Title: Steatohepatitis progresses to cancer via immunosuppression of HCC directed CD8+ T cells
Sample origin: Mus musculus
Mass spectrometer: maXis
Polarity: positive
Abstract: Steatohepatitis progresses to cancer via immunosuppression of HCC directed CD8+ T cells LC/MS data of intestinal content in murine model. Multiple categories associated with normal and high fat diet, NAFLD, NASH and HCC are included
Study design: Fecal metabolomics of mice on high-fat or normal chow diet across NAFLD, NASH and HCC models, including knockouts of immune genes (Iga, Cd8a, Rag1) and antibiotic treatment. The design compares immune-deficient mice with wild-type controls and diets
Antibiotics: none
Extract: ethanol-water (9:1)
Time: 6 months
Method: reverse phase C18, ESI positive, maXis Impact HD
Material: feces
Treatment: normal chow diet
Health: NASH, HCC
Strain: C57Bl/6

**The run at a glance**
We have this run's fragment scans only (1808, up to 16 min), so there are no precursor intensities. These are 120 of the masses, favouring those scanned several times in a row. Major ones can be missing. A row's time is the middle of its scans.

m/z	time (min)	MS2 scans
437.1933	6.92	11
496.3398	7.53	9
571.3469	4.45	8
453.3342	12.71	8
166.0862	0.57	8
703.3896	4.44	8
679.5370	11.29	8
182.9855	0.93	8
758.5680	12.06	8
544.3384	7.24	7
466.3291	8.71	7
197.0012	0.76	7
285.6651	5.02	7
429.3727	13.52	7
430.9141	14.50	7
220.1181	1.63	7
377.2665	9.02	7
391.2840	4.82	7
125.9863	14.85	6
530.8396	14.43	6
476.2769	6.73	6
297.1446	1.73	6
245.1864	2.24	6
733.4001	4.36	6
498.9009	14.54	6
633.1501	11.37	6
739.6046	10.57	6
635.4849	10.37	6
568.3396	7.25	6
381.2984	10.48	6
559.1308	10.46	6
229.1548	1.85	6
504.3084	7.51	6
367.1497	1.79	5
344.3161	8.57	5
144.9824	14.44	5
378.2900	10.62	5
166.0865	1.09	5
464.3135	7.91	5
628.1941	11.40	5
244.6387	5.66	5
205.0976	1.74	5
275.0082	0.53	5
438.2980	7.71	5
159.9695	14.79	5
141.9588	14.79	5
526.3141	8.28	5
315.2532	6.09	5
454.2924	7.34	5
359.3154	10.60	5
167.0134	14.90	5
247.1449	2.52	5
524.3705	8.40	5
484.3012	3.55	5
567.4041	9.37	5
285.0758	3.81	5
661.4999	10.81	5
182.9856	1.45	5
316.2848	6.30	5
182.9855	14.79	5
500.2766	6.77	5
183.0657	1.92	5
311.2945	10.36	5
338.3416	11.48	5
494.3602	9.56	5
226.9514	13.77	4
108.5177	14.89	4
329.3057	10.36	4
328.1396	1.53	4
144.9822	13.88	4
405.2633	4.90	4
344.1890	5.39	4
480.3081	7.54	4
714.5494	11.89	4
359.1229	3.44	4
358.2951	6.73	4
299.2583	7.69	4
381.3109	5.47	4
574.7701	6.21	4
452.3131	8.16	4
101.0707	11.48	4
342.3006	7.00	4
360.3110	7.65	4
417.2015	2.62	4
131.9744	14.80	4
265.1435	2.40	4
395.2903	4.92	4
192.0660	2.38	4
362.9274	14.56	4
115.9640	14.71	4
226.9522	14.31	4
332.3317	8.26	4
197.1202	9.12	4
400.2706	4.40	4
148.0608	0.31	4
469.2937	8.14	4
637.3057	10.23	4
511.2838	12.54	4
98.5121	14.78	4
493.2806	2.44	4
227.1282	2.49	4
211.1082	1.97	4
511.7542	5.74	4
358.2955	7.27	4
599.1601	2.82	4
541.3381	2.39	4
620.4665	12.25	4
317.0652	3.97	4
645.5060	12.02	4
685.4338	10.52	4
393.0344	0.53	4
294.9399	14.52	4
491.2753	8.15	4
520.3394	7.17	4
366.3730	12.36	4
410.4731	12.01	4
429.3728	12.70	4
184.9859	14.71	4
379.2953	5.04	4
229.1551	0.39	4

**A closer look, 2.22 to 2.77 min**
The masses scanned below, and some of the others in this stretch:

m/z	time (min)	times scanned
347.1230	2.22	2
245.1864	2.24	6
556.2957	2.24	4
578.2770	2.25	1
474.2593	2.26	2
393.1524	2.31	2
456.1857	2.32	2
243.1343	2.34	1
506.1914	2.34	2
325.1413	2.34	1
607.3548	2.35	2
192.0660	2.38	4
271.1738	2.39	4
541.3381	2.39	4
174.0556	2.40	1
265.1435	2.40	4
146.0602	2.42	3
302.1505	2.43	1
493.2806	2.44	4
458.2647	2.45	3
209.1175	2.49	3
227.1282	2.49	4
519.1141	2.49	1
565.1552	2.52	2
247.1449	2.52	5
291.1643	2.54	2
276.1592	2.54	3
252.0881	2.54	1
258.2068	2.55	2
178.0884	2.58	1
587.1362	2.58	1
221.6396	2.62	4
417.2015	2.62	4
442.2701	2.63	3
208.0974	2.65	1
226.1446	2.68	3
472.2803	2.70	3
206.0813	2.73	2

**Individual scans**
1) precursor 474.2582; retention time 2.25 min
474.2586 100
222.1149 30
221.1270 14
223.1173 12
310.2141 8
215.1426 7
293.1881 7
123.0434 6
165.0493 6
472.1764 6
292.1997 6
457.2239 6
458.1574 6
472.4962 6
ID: Unassigned.

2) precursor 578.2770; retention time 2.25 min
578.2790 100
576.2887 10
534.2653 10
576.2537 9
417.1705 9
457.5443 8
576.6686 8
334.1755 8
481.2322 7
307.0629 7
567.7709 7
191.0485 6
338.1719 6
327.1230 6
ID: Best ion formula, uncertain: C25H41N5NaO9+. Another ion of the same compound would help confirm this.
Annotated peaks: 578.2790: precursor; 327.1230: C17H20NaO5+

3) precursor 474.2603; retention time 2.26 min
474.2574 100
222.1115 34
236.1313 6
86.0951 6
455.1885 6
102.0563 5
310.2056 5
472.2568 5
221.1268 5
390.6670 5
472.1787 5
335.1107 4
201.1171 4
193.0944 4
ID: Fragments with one fitting formula: 102.0563 C4H8NO2+, 86.0951 C5H12N+. Possible markers: 86.0951 (leucine or isoleucine immonium).

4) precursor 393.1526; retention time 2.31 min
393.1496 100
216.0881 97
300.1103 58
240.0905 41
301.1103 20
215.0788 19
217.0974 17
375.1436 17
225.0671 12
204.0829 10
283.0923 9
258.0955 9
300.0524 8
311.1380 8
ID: Tentatively COC(=O)NC(C(=O)OC)C(O)Cc1c(C)nc2n(C)c3nc[nH]c3c(=O)n12 (C16H20N6O6, [M+H]+). Class: Carboxylic acids and derivatives. A better scan would help confirm this.
Annotated peaks: 393.1496: precursor; 375.1436: C16H19N6O5+ (loss of H2O); 300.1103: C14H14N5O3+ (loss of C2H7NO3); 258.0955: C11H16NO6+; 225.0671: C13H9N2O2+; 217.0974: C12H13N2O2+
Chance of each structure for C16H20N6O6 [M+H]+: COC(=O)NC(C(=O)OC)C(O)Cc1c(C)nc2n(C)c3nc[nH]c3c(=O)n12 (0.58); something else (0.42)

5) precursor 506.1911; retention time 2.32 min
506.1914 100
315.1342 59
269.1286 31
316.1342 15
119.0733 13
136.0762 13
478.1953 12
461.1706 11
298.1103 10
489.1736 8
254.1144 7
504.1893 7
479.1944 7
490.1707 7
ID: Ion C27H28N3O7+, likely [M+H]+ of C27H27N3O7; structure open.
Annotated peaks: 506.1914: precursor; 478.1953: C26H28N3O6+ (loss of CO); 461.1706: C26H25N2O6+ (loss of CH3NO); 316.1342: C21H18NO2+; 315.1342: C17H19N2O4+; 269.1286: C16H17N2O2+; 254.1144: C11H16N3O4+; 136.0762: C8H10NO+
Chance of each structure for C27H27N3O7 [M+H]+: NC1Cc2ccc(O)c(c2)Oc2ccc(cc2)CC(C(=O)O)NC(=O)C(Cc2ccc(O)cc2)NC1=O (in silico) (0.14); NC1Cc2ccc(cc2)Oc2cc(ccc2O)CC(C(=O)O)N=C(O)C(Cc2ccc(O)cc2)N=C1O (in silico) (0.03); something else (0.83)

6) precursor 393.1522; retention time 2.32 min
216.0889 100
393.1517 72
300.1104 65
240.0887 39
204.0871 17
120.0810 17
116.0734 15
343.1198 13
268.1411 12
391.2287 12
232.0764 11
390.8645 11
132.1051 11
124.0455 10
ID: Ion C16H21N6O6+, likely [M+H]+ of C16H20N6O6; structure open. A better scan would help confirm this.
Annotated peaks: 393.1517: precursor; 300.1104: C14H14N5O3+ (loss of C2H7NO3); 268.1411: C11H18N5O3+; 120.0810: C8H10N+
Chance of each structure for C16H20N6O6 [M+H]+: COC(=O)NC(C(=O)OC)C(O)Cc1c(C)nc2n(C)c3nc[nH]c3c(=O)n12 (0.39); something else (0.61)

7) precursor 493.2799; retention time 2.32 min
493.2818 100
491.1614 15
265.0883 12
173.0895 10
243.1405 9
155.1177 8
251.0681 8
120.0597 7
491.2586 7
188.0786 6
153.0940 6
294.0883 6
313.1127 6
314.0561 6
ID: Ion C28H37N4O4+, likely [M+H]+ of C28H36N4O4; structure open. A better scan would help confirm this.
Annotated peaks: 493.2818: precursor; 294.0883: C16H12N3O3+; 251.0681: C16H11O3+; 243.1405: C16H19O2+; 155.1177: C8H15N2O+
Chance of each structure for C28H36N4O4 [M+H]+: O=C1C2c3cc(ccc3OC2c2ccc(O)cc2)C2CC(O)=NCCCN1CCCCNCCCN2 (0.22); O=C1CC2NCCCNCCCCN(CCCN1)C(=O)C=Cc1ccc(O)c(c1)Oc1ccc2cc1 (0.12); O=C1CC2NCCCNCCCCN(CCCN1)C(=O)C1c3c(cccc32)OC1c1ccc(O)cc1 (0.12); something else (0.54)

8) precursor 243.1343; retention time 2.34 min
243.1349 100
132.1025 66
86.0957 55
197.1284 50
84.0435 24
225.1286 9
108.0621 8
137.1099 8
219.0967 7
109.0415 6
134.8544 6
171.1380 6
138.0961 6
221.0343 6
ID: Ion C11H19N2O4+, likely [M+H]+ of C11H18N2O4; structure open. Class: Carboxylic acids and derivatives.
Annotated peaks: 243.1349: precursor; 197.1284: C10H17N2O2+ (loss of CH2O2); 171.1380: C10H19O2+ (loss of CN2O2); 132.1025: C6H14NO2+; 86.0957: C5H12N+; 84.0435: C4H6NO+
Chance of each structure for C11H18N2O4 [M+H]+: Pyroglutamylleucine, CC(C)CC(NC(=O)C1CCC(=O)N1)C(=O)O (0.31); 2-[(5-oxopyrrolidine-2-carbonyl)amino]hexanoic acid, CCCCC(NC(=O)C1CCC(=O)N1)C(=O)O (0.07); PyroglutamylIsoleucine, CCC(C)C(NC(=O)C1CCC(=O)N1)C(=O)O (0.06); something else (0.56)

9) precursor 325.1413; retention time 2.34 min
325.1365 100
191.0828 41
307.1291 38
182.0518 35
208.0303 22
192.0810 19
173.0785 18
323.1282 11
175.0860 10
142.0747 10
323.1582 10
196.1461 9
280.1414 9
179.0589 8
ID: Tentatively Quinoxalinedione + 2Methyl +, Cc1cc2[nH]c(=O)c(=O)n(CC(O)C(O)C(O)CO)c2cc1C or a related isomer (C15H20N2O6, [M+H]+). A better scan would help confirm this.
Annotated peaks: 325.1365: precursor; 307.1291: C15H19N2O5+ (loss of H2O); 192.0810: C14H10N+; 191.0828: C10H11N2O2+; 179.0589: C12H7N2+; 175.0860: C10H11N2O+
Chance of each structure for C15H20N2O6 [M+H]+: Quinoxalinedione + 2Methyl +, Cc1cc2[nH]c(=O)c(=O)n(CC(O)C(O)C(O)CO)c2cc1C (0.27); Cc1cc2[nH]c(=O)c(=O)n(C(O)C(O)C(O)CCO)c2cc1C (in silico) (0.03); something else (0.70)

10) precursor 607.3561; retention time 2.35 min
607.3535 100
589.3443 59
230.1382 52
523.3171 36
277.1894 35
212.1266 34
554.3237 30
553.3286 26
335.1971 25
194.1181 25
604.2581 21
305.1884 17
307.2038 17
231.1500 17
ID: Precursor loses H2O to 589.3443, 3 H2O to 553.3286. Tentative formulas, best first: C32H51N2O9+ 0.14.

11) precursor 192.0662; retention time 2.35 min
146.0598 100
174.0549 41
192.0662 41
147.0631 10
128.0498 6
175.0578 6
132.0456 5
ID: [M+H]+ of C10H9NO3, probably (2-oxo-2,3-dihydro-1H-indol-3-yl)acetic acid, O=C(O)CC1C(O)=Nc2ccccc21.
Annotated peaks: 192.0662: precursor; 174.0549: C10H8NO2+ (loss of H2O); 146.0598: C9H8NO+ (loss of CH2O2); 132.0456: C8H6NO+ (piece *C1C(O)=Nc2ccccc21); 128.0498: C9H6N+ (loss of CH2O2 + H2O)
Chance of each structure for C10H9NO3 [M+H]+: (2-oxo-2,3-dihydro-1H-indol-3-yl)acetic acid, O=C(O)CC1C(O)=Nc2ccccc21 (0.78); 4-hydroxy-1,2-dihydroquinoline-2-carboxylic acid, O=C(O)C1C=C(O)c2ccccc2N1 (0.03); something else (0.19)

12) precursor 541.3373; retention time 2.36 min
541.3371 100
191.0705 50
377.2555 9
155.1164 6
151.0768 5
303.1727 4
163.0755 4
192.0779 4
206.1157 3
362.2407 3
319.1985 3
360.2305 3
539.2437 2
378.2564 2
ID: Ion C30H45N4O5+, likely [M+H]+ of C30H44N4O5; structure open.
Annotated peaks: 541.3371: precursor; 362.2407: C20H32N3O3+; 192.0779: C9H10N3O2+; 191.0705: C11H11O3+; 163.0755: C10H11O2+; 155.1164: C8H15N2O+; 151.0768: C9H11O2+

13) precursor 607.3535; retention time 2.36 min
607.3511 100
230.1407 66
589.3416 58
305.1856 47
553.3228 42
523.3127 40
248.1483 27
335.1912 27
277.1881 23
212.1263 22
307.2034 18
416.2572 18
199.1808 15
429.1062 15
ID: Precursor loses H2O to 589.3416, 3 H2O to 553.3228.

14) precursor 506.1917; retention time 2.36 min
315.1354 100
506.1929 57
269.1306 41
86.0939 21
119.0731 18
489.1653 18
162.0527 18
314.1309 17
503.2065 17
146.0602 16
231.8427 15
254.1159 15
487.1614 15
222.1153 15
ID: Ion C27H28N3O7+, likely [M+H]+ of C27H27N3O7; structure open. Class: Carboxylic acids and derivatives. A better scan would help confirm this.
Annotated peaks: 506.1929: precursor; 489.1653: C27H25N2O7+ (loss of NH3); 314.1309: C20H16N3O+; 146.0602: C9H8NO+
Chance of each structure for C27H27N3O7 [M+H]+: NC1Cc2ccc(O)c(c2)Oc2ccc(cc2)CC(C(=O)O)NC(=O)C(Cc2ccc(O)cc2)NC1=O (in silico) (0.13); something else (0.87)

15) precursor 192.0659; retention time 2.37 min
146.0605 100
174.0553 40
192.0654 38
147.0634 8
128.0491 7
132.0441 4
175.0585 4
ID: [M+H]+ of C10H9NO3, probably (2-oxo-2,3-dihydro-1H-indol-3-yl)acetic acid, O=C(O)CC1C(O)=Nc2ccccc21.
Annotated peaks: 192.0654: precursor; 174.0553: C10H8NO2+ (loss of H2O); 146.0605: C9H8NO+ (loss of CH2O2); 132.0441: C8H6NO+ (piece *C1C(O)=Nc2ccccc21); 128.0491: C9H6N+ (loss of CH2O2 + H2O)
Chance of each structure for C10H9NO3 [M+H]+: (2-oxo-2,3-dihydro-1H-indol-3-yl)acetic acid, O=C(O)CC1C(O)=Nc2ccccc21 (0.78); 4-hydroxy-1,2-dihydroquinoline-2-carboxylic acid, O=C(O)C1C=C(O)c2ccccc2N1 (0.03); something else (0.19)

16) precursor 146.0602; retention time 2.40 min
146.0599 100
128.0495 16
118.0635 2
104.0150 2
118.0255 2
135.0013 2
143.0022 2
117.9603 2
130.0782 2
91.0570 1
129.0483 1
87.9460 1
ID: Composition C9H8NO+; not identified further. A better scan would help confirm this.
Annotated peaks: 146.0599: precursor; 128.0495: C9H6N+ (loss of H2O); 118.0635: C8H8N+ (loss of CO)

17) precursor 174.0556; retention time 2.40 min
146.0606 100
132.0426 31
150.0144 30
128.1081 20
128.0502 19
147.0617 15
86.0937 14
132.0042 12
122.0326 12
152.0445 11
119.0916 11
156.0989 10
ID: Comes out with scan 11, and together they fit one molecule, C10H9NO3, as [M+H]+ there and [M+H-H2O]+ here. The ion is then C10H8NO2+.
Annotated peaks: 146.0606: C9H8NO+ (loss of CO); 132.0426: C8H6NO+ (loss of C2H2O); 128.0502: C9H6N+ (loss of CH2O2)
Chance of each structure: (2-oxo-2,3-dihydro-1H-indol-3-yl)acetic acid, O=C(O)CC1C(O)=Nc2ccccc21 as [M+H-H2O]+ (0.08); N-Phenylmaleimide, O=C1C=CC(=O)N1c1ccccc1 as [M+H]+ (0.03); something else (0.89)

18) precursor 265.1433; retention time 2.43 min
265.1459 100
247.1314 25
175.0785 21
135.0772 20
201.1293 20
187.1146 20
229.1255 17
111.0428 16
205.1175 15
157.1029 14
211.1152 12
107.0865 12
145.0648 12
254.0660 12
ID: Composition C15H21O4+; not identified further.

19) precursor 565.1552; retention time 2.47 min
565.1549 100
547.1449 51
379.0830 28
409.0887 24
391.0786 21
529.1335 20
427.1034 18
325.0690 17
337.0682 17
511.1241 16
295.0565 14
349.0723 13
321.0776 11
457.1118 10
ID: Isoschaftoside, C26H28O14, [M+H]+, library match (level 2). SMILES O=c1cc(-c2ccc(O)cc2)oc2c(C3OC(CO)C(O)C(O)C3O)c(O)c(C3OCC(O)C(O)C3O)c(O)c12.
Annotated peaks: 565.1549: precursor; 547.1449: C26H27O13+ (loss of H2O); 529.1335: C26H25O12+ (loss of 2 H2O); 511.1241: C26H23O11+ (loss of 3 H2O); 457.1118: C23H21O10+; 379.0830: C14H19O12+; 337.0682: C19H13O6+; 325.0690: C18H13O6+; 321.0776: C19H13O5+

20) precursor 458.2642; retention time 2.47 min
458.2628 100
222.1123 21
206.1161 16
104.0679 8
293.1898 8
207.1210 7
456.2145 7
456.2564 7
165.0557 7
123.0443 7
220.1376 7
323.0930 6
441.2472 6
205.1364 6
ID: Ion C25H36N3O5+, likely [M+H]+ of C25H35N3O5; structure open. Class: Phenols. A better scan would help confirm this.
Annotated peaks: 458.2628: precursor; 293.1898: C21H25O+; 222.1123: C12H16NO3+; 206.1161: C12H16NO2+; 165.0557: C9H9O3+; 123.0443: C7H7O2+

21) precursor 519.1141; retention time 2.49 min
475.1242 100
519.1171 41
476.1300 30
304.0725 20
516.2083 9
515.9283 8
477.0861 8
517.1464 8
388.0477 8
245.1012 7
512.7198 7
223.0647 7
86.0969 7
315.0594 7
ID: Best ion formula, uncertain: C20H24N4NaO9S+. Another ion of the same compound would help confirm this.
Annotated peaks: 519.1171: precursor; 475.1242: C19H24N4NaO7S+ (loss of CO2); 86.0969: C5H12N+

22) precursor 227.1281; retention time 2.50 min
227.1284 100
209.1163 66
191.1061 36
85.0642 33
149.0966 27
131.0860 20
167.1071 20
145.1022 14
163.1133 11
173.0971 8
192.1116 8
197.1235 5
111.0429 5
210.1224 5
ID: Tentative: 12-hydroxyjasmonic acid (C12H18O4, [M+H]+), O=C(O)CC1CCC(=O)C1CC=CCCO, or a close isomer.
Annotated peaks: 227.1284: precursor; 209.1163: C12H17O3+ (loss of H2O); 191.1061: C12H15O2+ (loss of 2 H2O); 173.0971: C12H13O+ (loss of 3 H2O); 167.1071: C10H15O2+ (loss of C2H4O2); 163.1133: C11H15O+ (loss of CH2O2 + H2O); 149.0966: C10H13O+ (loss of C2H6O3); 145.1022: C11H13+; 131.0860: C10H11+; 111.0429: C6H7O2+; 85.0642: C5H9O+

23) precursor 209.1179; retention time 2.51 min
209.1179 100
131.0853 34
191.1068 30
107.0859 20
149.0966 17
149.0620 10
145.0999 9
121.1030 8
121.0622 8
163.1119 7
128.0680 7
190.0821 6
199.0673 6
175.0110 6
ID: Comes out with scan 22, and together they fit one molecule, C12H18O4, as [M+H]+ there and [M+H-H2O]+ here. That would make the ion C12H17O3+.
Annotated peaks: 209.1179: precursor; 191.1068: C12H15O2+ (loss of H2O); 163.1119: C11H15O+ (loss of CH2O2); 149.0966: C10H13O+ (loss of C2H4O2); 145.0999: C11H13+ (loss of CH2O2 + H2O); 131.0853: C10H11+ (loss of C2H6O3); 107.0859: C8H11+

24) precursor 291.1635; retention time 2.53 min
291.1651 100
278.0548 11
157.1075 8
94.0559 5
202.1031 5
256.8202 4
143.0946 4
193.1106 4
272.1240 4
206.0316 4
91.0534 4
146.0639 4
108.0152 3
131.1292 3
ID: Fragments with one fitting formula: 131.1292 C5H15N4+.

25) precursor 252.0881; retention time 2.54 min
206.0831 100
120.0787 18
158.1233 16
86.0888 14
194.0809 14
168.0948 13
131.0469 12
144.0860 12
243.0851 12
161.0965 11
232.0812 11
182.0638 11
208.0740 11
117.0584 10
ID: Composition C12H14NO5+; not identified further. A better scan would help confirm this.
Annotated peaks: 206.0831: C11H12NO3+ (loss of CH2O2); 194.0809: C10H12NO3+ (loss of C2H2O2); 161.0965: C11H13O+ (loss of CHNO4)

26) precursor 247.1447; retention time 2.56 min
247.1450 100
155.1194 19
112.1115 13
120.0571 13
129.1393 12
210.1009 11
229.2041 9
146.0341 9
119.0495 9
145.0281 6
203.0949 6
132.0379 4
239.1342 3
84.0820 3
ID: Best ion formula, uncertain: C14H19N2O2+. Possibly formed in the source.
Annotated peaks: 247.1450: precursor; 155.1194: C8H15N2O+ (loss of C6H4O); 145.0281: C9H5O2+; 119.0495: C8H7O+; 112.1115: C7H14N+; 84.0820: C5H10N+

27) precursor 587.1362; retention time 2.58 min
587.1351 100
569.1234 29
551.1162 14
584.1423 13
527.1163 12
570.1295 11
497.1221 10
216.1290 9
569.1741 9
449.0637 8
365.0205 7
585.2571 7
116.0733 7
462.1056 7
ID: Appears at about the same time as scan 19, and the two masses fit one molecule, C26H28O14, as [M+H]+ there and [M+Na]+ here. So this ion is probably C26H28NaO14+.

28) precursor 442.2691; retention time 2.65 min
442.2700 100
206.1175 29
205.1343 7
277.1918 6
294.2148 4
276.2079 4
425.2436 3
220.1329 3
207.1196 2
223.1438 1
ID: Ion C25H36N3O4+, likely [M+H]+ of C25H35N3O4; structure open.
Annotated peaks: 442.2700: precursor; 425.2436: C25H33N2O4+ (loss of NH3); 294.2148: C16H28N3O2+; 277.1918: C16H25N2O2+; 276.2079: C16H26N3O+; 223.1438: C12H19N2O2+; 220.1329: C13H18NO2+; 206.1175: C12H16NO2+; 205.1343: C12H17N2O+
Chance of each structure for C25H35N3O4 [M+H]+: NCCCCN(CCCNC(=O)CCc1ccc(O)cc1)C(=O)CCc1ccc(O)cc1 (in silico) (0.11); O=C(CCc1ccc(O)cc1)NCCCCNCCCNC(=O)CCc1ccc(O)cc1 (in silico) (0.05); something else (0.84)

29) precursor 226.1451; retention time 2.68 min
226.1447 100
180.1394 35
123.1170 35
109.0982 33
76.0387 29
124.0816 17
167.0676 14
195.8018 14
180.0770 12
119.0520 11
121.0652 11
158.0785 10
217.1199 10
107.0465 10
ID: Best ion formula, uncertain: C12H20NO3+.

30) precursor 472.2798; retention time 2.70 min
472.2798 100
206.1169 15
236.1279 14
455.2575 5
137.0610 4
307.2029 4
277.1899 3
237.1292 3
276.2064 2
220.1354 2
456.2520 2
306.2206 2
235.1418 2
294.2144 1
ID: Best ion formula, uncertain: C26H38N3O5+.
Annotated peaks: 472.2798: precursor; 456.2520: C25H34N3O5+ (loss of CH4); 455.2575: C26H35N2O5+ (loss of NH3); 277.1899: C16H25N2O2+; 276.2064: C16H26N3O+; 236.1279: C13H18NO3+; 220.1354: C13H18NO2+; 206.1169: C12H16NO2+; 137.0610: C8H9O2+
Chance of each structure for C26H37N3O5 [M+H]+: COc1cc(CCC(=O)NCCCN(CCCCN)C(=O)CCc2ccc(O)cc2)ccc1O (in silico) (0.07); COc1cc(CCC(=O)NCCCCNCCCNC(=O)CCc2ccc(O)cc2)ccc1O (in silico) (0.03); something else (0.90)

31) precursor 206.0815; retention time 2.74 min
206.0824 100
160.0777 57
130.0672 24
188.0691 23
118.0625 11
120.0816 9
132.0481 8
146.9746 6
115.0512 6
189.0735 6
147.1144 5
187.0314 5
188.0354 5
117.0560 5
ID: [M+H]+ of C11H11NO3, probably Indolelactic acid, O=C(O)C(O)Cc1c[nH]c2ccccc12.

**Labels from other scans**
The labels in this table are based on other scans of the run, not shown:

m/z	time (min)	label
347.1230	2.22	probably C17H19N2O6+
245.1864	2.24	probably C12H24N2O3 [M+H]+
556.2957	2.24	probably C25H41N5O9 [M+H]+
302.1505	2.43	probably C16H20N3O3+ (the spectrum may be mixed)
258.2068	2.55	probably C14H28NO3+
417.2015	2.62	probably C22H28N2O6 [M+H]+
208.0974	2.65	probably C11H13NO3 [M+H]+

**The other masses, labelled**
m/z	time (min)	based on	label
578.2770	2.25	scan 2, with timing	probably [M+Na]+ of the molecule that gives 556.2957 (C25H41N5O9)
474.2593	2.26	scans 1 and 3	unknown
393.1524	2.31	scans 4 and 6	tentatively COC(=O)NC(C(=O)OC)C(O)Cc1c(C)nc2n(C)c3nc[nH]c3c(=O)n12, C16H20N6O6 [M+H]+
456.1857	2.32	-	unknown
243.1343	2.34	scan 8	probably C11H18N2O4 [M+H]+
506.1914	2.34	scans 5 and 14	probably C27H27N3O7 [M+H]+
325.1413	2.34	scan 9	tentatively Quinoxalinedione + 2Methyl + or an isomer, C15H20N2O6 [M+H]+
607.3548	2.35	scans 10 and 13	unknown
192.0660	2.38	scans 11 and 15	likely (2-oxo-2,3-dihydro-1H-indol-3-yl)acetic acid, C10H9NO3 [M+H]+
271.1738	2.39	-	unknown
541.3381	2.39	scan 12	probably C30H44N4O5 [M+H]+
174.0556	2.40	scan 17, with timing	probably [M+H-H2O]+ of the molecule that gives 192.0660 (likely (2-oxo-2,3-dihydro-1H-indol-3-yl)acetic acid)
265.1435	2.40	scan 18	probably C15H21O4+
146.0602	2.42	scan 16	probably C9H8NO+
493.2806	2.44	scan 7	probably C28H36N4O4 [M+H]+
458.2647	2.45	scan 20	probably C25H35N3O5 [M+H]+
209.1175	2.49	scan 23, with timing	probably [M+H-H2O]+ of the molecule that gives 227.1282 (tentatively 12-hydroxyjasmonic acid or an isomer)
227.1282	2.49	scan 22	tentatively 12-hydroxyjasmonic acid or an isomer, C12H18O4 [M+H]+
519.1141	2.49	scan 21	tentatively C20H24N4NaO9S+
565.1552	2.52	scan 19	putatively Isoschaftoside, C26H28O14 [M+H]+
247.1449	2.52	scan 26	tentatively C14H19N2O2+
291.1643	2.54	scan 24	unknown
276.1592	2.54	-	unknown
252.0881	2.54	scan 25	probably C12H14NO5+
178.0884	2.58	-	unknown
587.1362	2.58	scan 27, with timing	probably [M+Na]+ of the molecule that gives 565.1552 (putatively Isoschaftoside)
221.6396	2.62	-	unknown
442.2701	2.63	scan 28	probably C25H35N3O4 [M+H]+
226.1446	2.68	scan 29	tentatively C12H20NO3+
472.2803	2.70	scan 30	tentatively C26H38N3O5+
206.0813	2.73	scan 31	likely Indolelactic acid, C11H11NO3 [M+H]+

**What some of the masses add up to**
- At 2.24 min, 2 masses probably come from one molecule, C25H41N5O9: 556.2957 [M+H]+ and 578.2770 [M+Na]+.
- At 2.38 min, 2 masses probably come from one molecule, likely (2-oxo-2,3-dihydro-1H-indol-3-yl)acetic acid (C10H9NO3): 192.0660 [M+H]+ and 174.0556 [M+H-H2O]+.
- At 2.49 min, 2 masses probably come from one molecule, tentatively 12-hydroxyjasmonic acid or an isomer (C12H18O4): 227.1282 [M+H]+ and 209.1175 [M+H-H2O]+.
- At 2.52 min, 2 masses probably come from one molecule, putatively Isoschaftoside (C26H28O14): 565.1552 [M+H]+ and 587.1362 [M+Na]+.